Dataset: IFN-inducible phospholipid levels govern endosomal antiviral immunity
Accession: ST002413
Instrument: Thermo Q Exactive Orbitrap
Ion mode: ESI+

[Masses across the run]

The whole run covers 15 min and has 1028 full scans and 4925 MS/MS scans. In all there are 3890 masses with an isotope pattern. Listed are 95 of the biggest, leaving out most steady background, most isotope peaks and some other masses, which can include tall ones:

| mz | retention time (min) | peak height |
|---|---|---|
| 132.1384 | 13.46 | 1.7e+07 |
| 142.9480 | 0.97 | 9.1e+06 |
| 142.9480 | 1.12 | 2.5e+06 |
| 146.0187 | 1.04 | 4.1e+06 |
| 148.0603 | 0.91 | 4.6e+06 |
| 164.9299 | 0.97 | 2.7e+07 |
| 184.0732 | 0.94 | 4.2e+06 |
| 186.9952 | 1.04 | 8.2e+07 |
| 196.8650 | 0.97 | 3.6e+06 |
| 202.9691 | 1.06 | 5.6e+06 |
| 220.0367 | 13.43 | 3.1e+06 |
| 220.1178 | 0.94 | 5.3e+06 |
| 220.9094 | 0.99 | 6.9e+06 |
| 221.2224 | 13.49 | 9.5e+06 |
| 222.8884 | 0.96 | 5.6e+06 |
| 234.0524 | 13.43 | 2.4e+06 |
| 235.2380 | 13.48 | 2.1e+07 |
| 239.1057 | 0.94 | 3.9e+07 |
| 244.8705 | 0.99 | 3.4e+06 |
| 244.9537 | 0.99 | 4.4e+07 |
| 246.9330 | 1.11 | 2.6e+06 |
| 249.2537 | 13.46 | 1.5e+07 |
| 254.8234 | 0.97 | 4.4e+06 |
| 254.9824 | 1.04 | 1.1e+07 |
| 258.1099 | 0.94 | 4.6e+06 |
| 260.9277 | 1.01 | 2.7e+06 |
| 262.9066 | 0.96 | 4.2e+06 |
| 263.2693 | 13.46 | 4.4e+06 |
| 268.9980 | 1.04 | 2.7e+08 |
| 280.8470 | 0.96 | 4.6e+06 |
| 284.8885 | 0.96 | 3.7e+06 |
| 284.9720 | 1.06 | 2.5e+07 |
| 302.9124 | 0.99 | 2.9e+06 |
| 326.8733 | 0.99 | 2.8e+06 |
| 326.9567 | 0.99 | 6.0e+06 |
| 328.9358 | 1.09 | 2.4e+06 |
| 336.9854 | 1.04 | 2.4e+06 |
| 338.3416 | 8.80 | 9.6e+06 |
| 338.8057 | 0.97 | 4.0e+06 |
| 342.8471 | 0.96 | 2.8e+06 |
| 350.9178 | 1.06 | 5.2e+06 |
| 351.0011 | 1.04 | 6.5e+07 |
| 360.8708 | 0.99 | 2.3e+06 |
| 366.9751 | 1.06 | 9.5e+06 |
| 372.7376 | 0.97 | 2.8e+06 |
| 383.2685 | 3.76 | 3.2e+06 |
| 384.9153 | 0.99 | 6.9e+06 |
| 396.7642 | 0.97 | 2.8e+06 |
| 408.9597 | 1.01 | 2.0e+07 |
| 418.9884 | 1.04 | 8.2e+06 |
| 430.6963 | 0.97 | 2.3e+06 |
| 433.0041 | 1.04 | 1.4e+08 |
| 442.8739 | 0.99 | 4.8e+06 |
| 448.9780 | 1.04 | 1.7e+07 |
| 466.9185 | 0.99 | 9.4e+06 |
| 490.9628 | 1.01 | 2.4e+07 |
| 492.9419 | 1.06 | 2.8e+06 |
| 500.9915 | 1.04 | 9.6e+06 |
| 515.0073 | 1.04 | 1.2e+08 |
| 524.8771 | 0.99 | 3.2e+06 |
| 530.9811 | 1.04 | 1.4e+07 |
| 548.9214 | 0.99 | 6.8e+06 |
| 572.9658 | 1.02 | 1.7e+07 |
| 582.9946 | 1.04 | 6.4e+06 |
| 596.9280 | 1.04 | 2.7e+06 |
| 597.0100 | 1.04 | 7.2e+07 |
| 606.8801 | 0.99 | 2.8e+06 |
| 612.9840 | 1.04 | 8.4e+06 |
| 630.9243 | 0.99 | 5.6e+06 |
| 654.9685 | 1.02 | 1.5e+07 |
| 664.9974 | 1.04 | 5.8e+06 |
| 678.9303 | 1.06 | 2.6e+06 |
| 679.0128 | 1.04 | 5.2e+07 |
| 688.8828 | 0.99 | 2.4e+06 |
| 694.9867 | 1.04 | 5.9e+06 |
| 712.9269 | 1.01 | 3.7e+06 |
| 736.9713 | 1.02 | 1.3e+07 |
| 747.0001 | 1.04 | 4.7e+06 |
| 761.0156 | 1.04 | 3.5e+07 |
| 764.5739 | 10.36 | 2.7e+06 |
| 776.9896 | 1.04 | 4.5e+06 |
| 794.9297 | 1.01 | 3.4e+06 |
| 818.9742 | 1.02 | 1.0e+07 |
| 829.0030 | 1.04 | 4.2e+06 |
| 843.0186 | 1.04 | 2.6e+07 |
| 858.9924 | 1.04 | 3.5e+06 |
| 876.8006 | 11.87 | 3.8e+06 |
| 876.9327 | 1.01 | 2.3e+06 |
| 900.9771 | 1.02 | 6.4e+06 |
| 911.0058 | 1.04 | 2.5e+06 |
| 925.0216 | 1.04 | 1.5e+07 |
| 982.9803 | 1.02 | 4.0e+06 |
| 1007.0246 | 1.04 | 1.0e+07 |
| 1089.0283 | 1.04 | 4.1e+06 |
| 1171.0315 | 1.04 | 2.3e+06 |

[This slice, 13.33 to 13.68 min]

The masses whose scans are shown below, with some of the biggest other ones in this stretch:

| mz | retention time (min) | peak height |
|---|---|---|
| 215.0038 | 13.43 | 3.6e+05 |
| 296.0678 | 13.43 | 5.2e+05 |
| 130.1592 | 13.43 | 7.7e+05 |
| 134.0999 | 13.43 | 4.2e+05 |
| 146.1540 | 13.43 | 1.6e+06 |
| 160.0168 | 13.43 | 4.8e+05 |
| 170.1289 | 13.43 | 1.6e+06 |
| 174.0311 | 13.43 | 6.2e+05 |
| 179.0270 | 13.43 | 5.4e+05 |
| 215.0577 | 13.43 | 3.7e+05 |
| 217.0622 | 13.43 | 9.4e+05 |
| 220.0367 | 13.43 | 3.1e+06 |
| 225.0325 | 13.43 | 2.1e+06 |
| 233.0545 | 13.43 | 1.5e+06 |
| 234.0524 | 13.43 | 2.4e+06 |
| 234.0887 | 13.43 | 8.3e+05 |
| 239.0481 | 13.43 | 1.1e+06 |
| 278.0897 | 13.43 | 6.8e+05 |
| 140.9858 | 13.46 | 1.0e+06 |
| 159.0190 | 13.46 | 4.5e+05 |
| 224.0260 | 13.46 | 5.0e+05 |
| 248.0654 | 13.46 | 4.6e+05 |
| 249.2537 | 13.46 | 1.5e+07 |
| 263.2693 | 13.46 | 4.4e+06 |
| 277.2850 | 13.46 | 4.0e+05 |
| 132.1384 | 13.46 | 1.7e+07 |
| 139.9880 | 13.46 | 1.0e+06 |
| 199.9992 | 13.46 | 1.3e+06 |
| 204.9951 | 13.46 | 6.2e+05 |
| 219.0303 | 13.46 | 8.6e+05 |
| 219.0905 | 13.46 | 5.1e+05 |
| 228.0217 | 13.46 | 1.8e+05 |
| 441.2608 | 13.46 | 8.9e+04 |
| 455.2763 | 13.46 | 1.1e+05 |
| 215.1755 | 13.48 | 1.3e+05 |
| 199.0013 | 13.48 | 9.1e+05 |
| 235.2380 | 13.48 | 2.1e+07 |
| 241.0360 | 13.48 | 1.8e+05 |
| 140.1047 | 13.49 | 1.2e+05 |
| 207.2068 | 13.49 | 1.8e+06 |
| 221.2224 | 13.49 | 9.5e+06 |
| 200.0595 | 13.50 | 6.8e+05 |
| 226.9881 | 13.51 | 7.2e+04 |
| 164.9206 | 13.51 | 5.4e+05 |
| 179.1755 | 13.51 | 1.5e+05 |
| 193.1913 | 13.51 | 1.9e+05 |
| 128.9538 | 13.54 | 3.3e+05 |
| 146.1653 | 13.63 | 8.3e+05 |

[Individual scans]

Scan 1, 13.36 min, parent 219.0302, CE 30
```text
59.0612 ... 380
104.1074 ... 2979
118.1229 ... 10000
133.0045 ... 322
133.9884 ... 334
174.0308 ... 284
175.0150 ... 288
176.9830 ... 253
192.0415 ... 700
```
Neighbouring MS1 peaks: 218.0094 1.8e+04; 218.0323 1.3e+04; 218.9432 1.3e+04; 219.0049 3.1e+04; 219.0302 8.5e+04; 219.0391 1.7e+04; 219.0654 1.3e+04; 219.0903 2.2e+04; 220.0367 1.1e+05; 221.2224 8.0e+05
No confident match or formula. The spectrum may be mixed.

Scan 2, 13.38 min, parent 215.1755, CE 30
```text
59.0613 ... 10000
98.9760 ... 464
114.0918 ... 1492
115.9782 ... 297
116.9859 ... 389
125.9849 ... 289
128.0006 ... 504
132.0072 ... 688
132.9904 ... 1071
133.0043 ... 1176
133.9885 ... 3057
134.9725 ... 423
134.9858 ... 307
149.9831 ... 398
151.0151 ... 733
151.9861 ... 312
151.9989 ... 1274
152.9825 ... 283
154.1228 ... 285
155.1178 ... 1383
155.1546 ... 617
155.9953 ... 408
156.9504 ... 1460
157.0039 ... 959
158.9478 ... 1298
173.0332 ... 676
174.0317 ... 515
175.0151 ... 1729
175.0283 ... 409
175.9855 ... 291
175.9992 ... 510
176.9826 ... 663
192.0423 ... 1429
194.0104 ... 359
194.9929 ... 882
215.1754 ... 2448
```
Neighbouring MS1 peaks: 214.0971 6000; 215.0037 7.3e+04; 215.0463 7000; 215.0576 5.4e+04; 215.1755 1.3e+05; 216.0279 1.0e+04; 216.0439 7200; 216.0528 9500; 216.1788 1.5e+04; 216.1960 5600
Likely formula C11H22N2O2 ([M+H]+, ion C11H23N2O2+). This scan alone may not settle the call. The spectrum may be mixed.

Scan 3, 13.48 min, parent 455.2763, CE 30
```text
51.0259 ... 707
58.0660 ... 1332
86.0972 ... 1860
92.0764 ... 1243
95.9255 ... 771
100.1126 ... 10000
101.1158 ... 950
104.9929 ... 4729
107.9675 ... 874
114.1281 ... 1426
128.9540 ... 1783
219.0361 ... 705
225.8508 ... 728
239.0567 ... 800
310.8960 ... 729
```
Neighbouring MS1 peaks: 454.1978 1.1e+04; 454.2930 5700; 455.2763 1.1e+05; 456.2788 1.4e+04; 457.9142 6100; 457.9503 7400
Low-mass fragments fit 114.1281 C7H16N+, 100.1126 C6H14N+, 86.0972 C5H12N+. Possible markers: 86.0972 (leucine or isoleucine immonium).

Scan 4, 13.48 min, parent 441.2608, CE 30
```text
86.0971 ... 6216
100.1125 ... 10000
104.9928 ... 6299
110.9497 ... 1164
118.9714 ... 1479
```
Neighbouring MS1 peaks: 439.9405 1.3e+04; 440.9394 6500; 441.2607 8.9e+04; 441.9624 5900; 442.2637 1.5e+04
Low-mass fragments fit 100.1125 C6H14N+, 86.0971 C5H12N+. Possible markers: 86.0971 (leucine or isoleucine immonium).

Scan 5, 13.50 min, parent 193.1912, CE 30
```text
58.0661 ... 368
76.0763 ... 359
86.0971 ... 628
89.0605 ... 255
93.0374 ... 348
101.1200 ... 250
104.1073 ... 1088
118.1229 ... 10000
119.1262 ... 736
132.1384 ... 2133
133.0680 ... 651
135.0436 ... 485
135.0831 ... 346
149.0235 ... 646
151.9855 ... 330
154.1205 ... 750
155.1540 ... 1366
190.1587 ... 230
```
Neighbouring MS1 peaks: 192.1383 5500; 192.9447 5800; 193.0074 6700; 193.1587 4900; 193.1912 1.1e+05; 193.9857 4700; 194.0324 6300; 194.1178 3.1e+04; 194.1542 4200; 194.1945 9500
Low-mass fragments fit 132.1384 C7H18NO+, 118.1229 C6H16NO+, 104.1073 C5H14NO+.

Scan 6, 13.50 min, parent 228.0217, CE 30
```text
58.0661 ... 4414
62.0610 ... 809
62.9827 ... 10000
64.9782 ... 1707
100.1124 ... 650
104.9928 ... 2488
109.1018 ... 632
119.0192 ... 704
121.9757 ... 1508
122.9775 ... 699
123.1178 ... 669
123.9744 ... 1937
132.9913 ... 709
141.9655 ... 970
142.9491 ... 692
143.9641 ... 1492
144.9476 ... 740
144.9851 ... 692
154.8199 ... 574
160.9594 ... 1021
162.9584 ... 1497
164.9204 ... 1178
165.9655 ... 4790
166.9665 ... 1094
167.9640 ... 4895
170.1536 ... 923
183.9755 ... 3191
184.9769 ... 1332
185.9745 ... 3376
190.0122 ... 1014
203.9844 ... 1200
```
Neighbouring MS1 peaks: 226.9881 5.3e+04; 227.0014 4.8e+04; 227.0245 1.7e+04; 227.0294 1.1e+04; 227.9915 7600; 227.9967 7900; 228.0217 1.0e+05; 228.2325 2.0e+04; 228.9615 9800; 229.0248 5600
Reads as inorganic or metal-containing ion.

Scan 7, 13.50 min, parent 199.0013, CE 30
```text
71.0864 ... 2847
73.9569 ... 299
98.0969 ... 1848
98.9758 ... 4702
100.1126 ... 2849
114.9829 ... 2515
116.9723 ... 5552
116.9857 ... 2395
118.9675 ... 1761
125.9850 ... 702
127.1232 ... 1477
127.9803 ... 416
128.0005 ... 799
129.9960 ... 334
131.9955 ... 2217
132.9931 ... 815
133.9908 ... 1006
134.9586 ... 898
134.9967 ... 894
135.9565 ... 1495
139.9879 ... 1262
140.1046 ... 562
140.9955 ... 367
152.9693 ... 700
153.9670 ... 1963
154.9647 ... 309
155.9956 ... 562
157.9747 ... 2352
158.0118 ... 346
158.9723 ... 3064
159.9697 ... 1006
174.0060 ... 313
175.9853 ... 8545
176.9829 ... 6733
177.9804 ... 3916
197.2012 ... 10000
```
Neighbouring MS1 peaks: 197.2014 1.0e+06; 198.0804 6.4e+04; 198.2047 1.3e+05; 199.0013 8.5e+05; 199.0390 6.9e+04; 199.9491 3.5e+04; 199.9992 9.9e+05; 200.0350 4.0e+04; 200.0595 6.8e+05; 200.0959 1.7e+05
No confident match or formula.

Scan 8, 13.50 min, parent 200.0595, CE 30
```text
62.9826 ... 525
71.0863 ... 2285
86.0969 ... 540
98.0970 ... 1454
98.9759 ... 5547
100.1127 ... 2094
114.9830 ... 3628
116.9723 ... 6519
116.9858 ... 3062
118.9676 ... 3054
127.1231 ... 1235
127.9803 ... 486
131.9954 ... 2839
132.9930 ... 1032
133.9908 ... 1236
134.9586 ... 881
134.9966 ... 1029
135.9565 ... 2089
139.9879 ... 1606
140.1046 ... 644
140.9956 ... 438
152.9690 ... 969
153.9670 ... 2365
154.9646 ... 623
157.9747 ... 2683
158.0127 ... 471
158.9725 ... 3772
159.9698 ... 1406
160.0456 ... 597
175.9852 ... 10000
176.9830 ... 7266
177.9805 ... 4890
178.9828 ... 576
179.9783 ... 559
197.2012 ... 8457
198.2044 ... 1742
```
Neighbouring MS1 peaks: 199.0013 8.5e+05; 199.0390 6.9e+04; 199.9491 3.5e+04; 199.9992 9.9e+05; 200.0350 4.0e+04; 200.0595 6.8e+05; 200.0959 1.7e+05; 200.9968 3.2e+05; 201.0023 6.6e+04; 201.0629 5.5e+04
Not annotated. The spectrum may be mixed.

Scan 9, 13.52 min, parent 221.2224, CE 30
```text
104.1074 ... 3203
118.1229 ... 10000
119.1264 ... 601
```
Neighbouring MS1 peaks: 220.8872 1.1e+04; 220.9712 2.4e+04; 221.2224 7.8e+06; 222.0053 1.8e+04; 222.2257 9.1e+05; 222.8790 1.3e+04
Low-mass fragments fit 118.1229 C6H16NO+, 104.1074 C5H14NO+. Possible markers: 104.1074 (choline).

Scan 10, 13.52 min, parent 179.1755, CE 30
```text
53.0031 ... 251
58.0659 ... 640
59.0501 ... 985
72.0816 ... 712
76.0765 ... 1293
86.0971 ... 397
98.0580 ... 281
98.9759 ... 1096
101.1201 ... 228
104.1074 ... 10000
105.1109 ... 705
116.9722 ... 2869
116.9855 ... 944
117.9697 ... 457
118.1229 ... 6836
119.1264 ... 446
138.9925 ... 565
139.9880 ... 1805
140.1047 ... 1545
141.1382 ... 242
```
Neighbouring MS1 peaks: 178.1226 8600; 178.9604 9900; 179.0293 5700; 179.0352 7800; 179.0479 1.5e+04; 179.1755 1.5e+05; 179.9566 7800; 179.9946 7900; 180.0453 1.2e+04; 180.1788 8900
Tentative composition C8H23N2O2+. This ion alone may not settle the call.

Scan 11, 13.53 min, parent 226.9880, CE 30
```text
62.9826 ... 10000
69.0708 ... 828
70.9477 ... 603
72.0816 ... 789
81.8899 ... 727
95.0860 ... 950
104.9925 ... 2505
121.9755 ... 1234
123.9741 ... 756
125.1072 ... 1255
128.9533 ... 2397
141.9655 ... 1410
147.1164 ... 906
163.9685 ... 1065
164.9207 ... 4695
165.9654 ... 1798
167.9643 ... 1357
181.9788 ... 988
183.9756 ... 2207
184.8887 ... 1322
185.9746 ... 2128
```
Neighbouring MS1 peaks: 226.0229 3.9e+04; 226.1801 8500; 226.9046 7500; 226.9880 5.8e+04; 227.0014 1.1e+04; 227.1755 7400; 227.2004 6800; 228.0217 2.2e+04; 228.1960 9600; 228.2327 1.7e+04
Reads as inorganic or metal-containing ion.

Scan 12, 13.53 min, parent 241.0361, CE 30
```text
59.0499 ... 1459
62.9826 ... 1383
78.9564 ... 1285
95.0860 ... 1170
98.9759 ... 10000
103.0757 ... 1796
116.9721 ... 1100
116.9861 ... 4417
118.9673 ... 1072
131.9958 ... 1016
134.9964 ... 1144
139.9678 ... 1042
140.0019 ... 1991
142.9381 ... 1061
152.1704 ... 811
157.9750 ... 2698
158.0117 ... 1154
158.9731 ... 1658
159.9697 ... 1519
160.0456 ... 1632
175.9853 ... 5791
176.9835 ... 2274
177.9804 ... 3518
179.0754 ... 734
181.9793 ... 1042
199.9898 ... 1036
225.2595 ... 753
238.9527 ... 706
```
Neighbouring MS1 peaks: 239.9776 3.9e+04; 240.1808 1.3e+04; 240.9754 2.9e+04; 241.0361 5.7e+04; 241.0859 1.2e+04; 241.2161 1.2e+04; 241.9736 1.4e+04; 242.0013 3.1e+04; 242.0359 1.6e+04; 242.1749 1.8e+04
Reads as inorganic or metal-containing ion. The spectrum may be mixed.

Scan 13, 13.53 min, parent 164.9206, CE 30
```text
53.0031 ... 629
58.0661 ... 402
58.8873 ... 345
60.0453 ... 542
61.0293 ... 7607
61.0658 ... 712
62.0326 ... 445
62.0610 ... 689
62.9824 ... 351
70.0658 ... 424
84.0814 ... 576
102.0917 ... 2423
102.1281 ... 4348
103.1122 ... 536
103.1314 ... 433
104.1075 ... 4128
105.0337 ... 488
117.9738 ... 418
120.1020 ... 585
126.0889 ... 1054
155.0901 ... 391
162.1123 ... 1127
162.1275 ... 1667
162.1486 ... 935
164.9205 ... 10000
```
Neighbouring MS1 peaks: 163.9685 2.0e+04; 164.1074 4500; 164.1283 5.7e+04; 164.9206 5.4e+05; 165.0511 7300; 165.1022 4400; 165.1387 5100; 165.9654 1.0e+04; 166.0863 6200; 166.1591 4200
No annotation.

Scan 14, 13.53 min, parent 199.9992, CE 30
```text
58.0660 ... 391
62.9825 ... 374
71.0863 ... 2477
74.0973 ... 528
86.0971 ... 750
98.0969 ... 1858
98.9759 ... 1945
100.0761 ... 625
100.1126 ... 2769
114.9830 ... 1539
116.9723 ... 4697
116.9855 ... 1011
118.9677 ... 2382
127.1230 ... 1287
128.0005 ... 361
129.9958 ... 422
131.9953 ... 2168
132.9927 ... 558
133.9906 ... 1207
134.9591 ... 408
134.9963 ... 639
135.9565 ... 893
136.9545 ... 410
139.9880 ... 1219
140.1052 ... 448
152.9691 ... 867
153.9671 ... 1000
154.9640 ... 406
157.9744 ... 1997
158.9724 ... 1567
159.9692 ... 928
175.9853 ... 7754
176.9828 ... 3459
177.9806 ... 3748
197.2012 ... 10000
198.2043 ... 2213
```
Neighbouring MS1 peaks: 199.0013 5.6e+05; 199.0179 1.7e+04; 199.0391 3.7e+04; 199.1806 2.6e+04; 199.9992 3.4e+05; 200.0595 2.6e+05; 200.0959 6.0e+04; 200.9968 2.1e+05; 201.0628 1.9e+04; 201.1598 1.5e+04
Reads as inorganic or metal-containing ion. This scan alone may not settle the call. The spectrum may be mixed.

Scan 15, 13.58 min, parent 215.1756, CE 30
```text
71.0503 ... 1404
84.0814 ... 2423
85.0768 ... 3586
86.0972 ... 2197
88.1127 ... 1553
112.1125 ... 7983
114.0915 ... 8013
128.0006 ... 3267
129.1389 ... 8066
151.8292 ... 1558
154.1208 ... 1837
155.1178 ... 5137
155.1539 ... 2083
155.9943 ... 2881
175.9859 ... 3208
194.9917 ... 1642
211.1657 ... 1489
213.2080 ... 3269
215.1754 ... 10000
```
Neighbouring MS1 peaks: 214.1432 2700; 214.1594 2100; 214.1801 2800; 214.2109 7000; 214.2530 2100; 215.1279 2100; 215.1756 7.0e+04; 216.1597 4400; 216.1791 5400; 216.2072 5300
Likely formula C11H22N2O2 ([M+H]+, ion C11H23N2O2+).

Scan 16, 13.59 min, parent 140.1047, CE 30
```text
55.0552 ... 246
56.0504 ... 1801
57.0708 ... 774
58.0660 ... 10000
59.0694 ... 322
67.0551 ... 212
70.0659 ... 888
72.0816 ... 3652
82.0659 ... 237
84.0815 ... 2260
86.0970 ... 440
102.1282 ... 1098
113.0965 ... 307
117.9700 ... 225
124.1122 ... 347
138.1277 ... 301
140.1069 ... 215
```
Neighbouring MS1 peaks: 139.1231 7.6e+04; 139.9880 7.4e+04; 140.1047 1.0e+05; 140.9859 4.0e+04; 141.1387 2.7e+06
Tentative composition C6H15NNaO+. The spectrum may be mixed.
Candidates for C6H15NO [M+Na]+, with the chance of each:
  N,N-Diethylethanolamine, CCN(CC)CCO: 10%
  something else: 90%

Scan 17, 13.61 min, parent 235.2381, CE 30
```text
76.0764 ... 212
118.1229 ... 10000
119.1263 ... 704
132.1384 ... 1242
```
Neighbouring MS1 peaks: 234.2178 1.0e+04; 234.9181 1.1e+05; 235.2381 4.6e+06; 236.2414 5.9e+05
Tentative composition C12H31N2O2+. This spectrum alone may not be enough to confirm it.

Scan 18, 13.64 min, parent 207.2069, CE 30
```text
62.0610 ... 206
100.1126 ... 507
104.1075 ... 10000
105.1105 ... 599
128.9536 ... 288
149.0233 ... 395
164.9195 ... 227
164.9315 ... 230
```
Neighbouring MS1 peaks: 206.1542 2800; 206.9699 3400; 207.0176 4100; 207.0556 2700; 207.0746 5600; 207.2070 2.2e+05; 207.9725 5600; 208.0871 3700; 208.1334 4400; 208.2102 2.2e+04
Tentative composition C10H27N2O2+.

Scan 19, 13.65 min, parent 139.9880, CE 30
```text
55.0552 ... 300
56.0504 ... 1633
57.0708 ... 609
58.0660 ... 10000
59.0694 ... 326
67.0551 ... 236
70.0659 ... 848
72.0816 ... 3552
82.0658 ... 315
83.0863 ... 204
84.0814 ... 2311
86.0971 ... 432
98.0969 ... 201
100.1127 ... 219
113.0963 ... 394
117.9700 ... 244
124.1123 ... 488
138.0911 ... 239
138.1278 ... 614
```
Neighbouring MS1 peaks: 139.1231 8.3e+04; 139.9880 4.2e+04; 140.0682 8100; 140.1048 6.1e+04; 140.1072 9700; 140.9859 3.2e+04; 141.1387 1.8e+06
Unassigned. The spectrum may be mixed.

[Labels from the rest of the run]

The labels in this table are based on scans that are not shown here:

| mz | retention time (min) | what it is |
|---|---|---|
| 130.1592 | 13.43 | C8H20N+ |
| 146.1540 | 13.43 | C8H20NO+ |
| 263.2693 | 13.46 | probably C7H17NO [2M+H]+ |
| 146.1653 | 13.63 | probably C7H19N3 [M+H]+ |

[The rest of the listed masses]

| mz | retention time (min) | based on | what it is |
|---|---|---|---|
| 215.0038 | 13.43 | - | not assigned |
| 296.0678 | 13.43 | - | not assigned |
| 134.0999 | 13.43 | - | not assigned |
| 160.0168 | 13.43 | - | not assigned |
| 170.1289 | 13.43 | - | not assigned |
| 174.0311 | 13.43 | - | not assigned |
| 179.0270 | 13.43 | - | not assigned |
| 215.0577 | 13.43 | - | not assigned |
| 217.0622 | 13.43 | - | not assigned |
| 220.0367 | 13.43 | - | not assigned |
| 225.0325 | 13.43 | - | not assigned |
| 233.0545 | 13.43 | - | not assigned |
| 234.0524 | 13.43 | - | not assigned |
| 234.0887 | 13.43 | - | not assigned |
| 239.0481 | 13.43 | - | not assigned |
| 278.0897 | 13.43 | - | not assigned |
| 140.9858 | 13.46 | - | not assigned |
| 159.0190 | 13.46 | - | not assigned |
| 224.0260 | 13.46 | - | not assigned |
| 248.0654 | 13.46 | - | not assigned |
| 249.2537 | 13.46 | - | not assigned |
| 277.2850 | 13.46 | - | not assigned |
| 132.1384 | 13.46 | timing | probably [M+H]+ of the molecule that gives 263.2693 (C7H17NO) |
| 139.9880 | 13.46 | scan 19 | not assigned |
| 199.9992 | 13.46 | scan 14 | probably an inorganic or metal-containing ion |
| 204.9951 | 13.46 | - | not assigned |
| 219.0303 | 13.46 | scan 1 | not assigned |
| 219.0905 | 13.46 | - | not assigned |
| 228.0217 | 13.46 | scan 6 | probably an inorganic or metal-containing ion |
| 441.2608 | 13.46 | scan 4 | not assigned |
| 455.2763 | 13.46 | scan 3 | not assigned |
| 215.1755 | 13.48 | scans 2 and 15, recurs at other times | probably C11H22N2O2 [M+H]+ (the spectrum may be mixed) (perhaps background, or a peak's tail) |
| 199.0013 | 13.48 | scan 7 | not assigned |
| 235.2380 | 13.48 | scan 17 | tentatively C12H31N2O2+ |
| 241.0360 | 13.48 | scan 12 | probably an inorganic or metal-containing ion |
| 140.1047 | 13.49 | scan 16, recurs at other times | tentatively C6H15NNaO+ (the spectrum may be mixed) (perhaps background, or a peak's tail) |
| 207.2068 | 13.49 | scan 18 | tentatively C10H27N2O2+ |
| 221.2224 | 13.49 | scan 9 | not assigned |
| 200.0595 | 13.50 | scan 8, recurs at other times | not assigned (perhaps background, or a peak's tail) |
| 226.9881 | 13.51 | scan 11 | probably an inorganic or metal-containing ion |
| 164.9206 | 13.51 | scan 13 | not assigned |
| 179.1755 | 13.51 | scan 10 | tentatively C8H23N2O2+ |
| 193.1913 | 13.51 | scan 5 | not assigned |
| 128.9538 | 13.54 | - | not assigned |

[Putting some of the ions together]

- At 13.46 min, 2 masses probably come from one molecule, C7H17NO: 263.2693 [2M+H]+ and 132.1384 [M+H]+.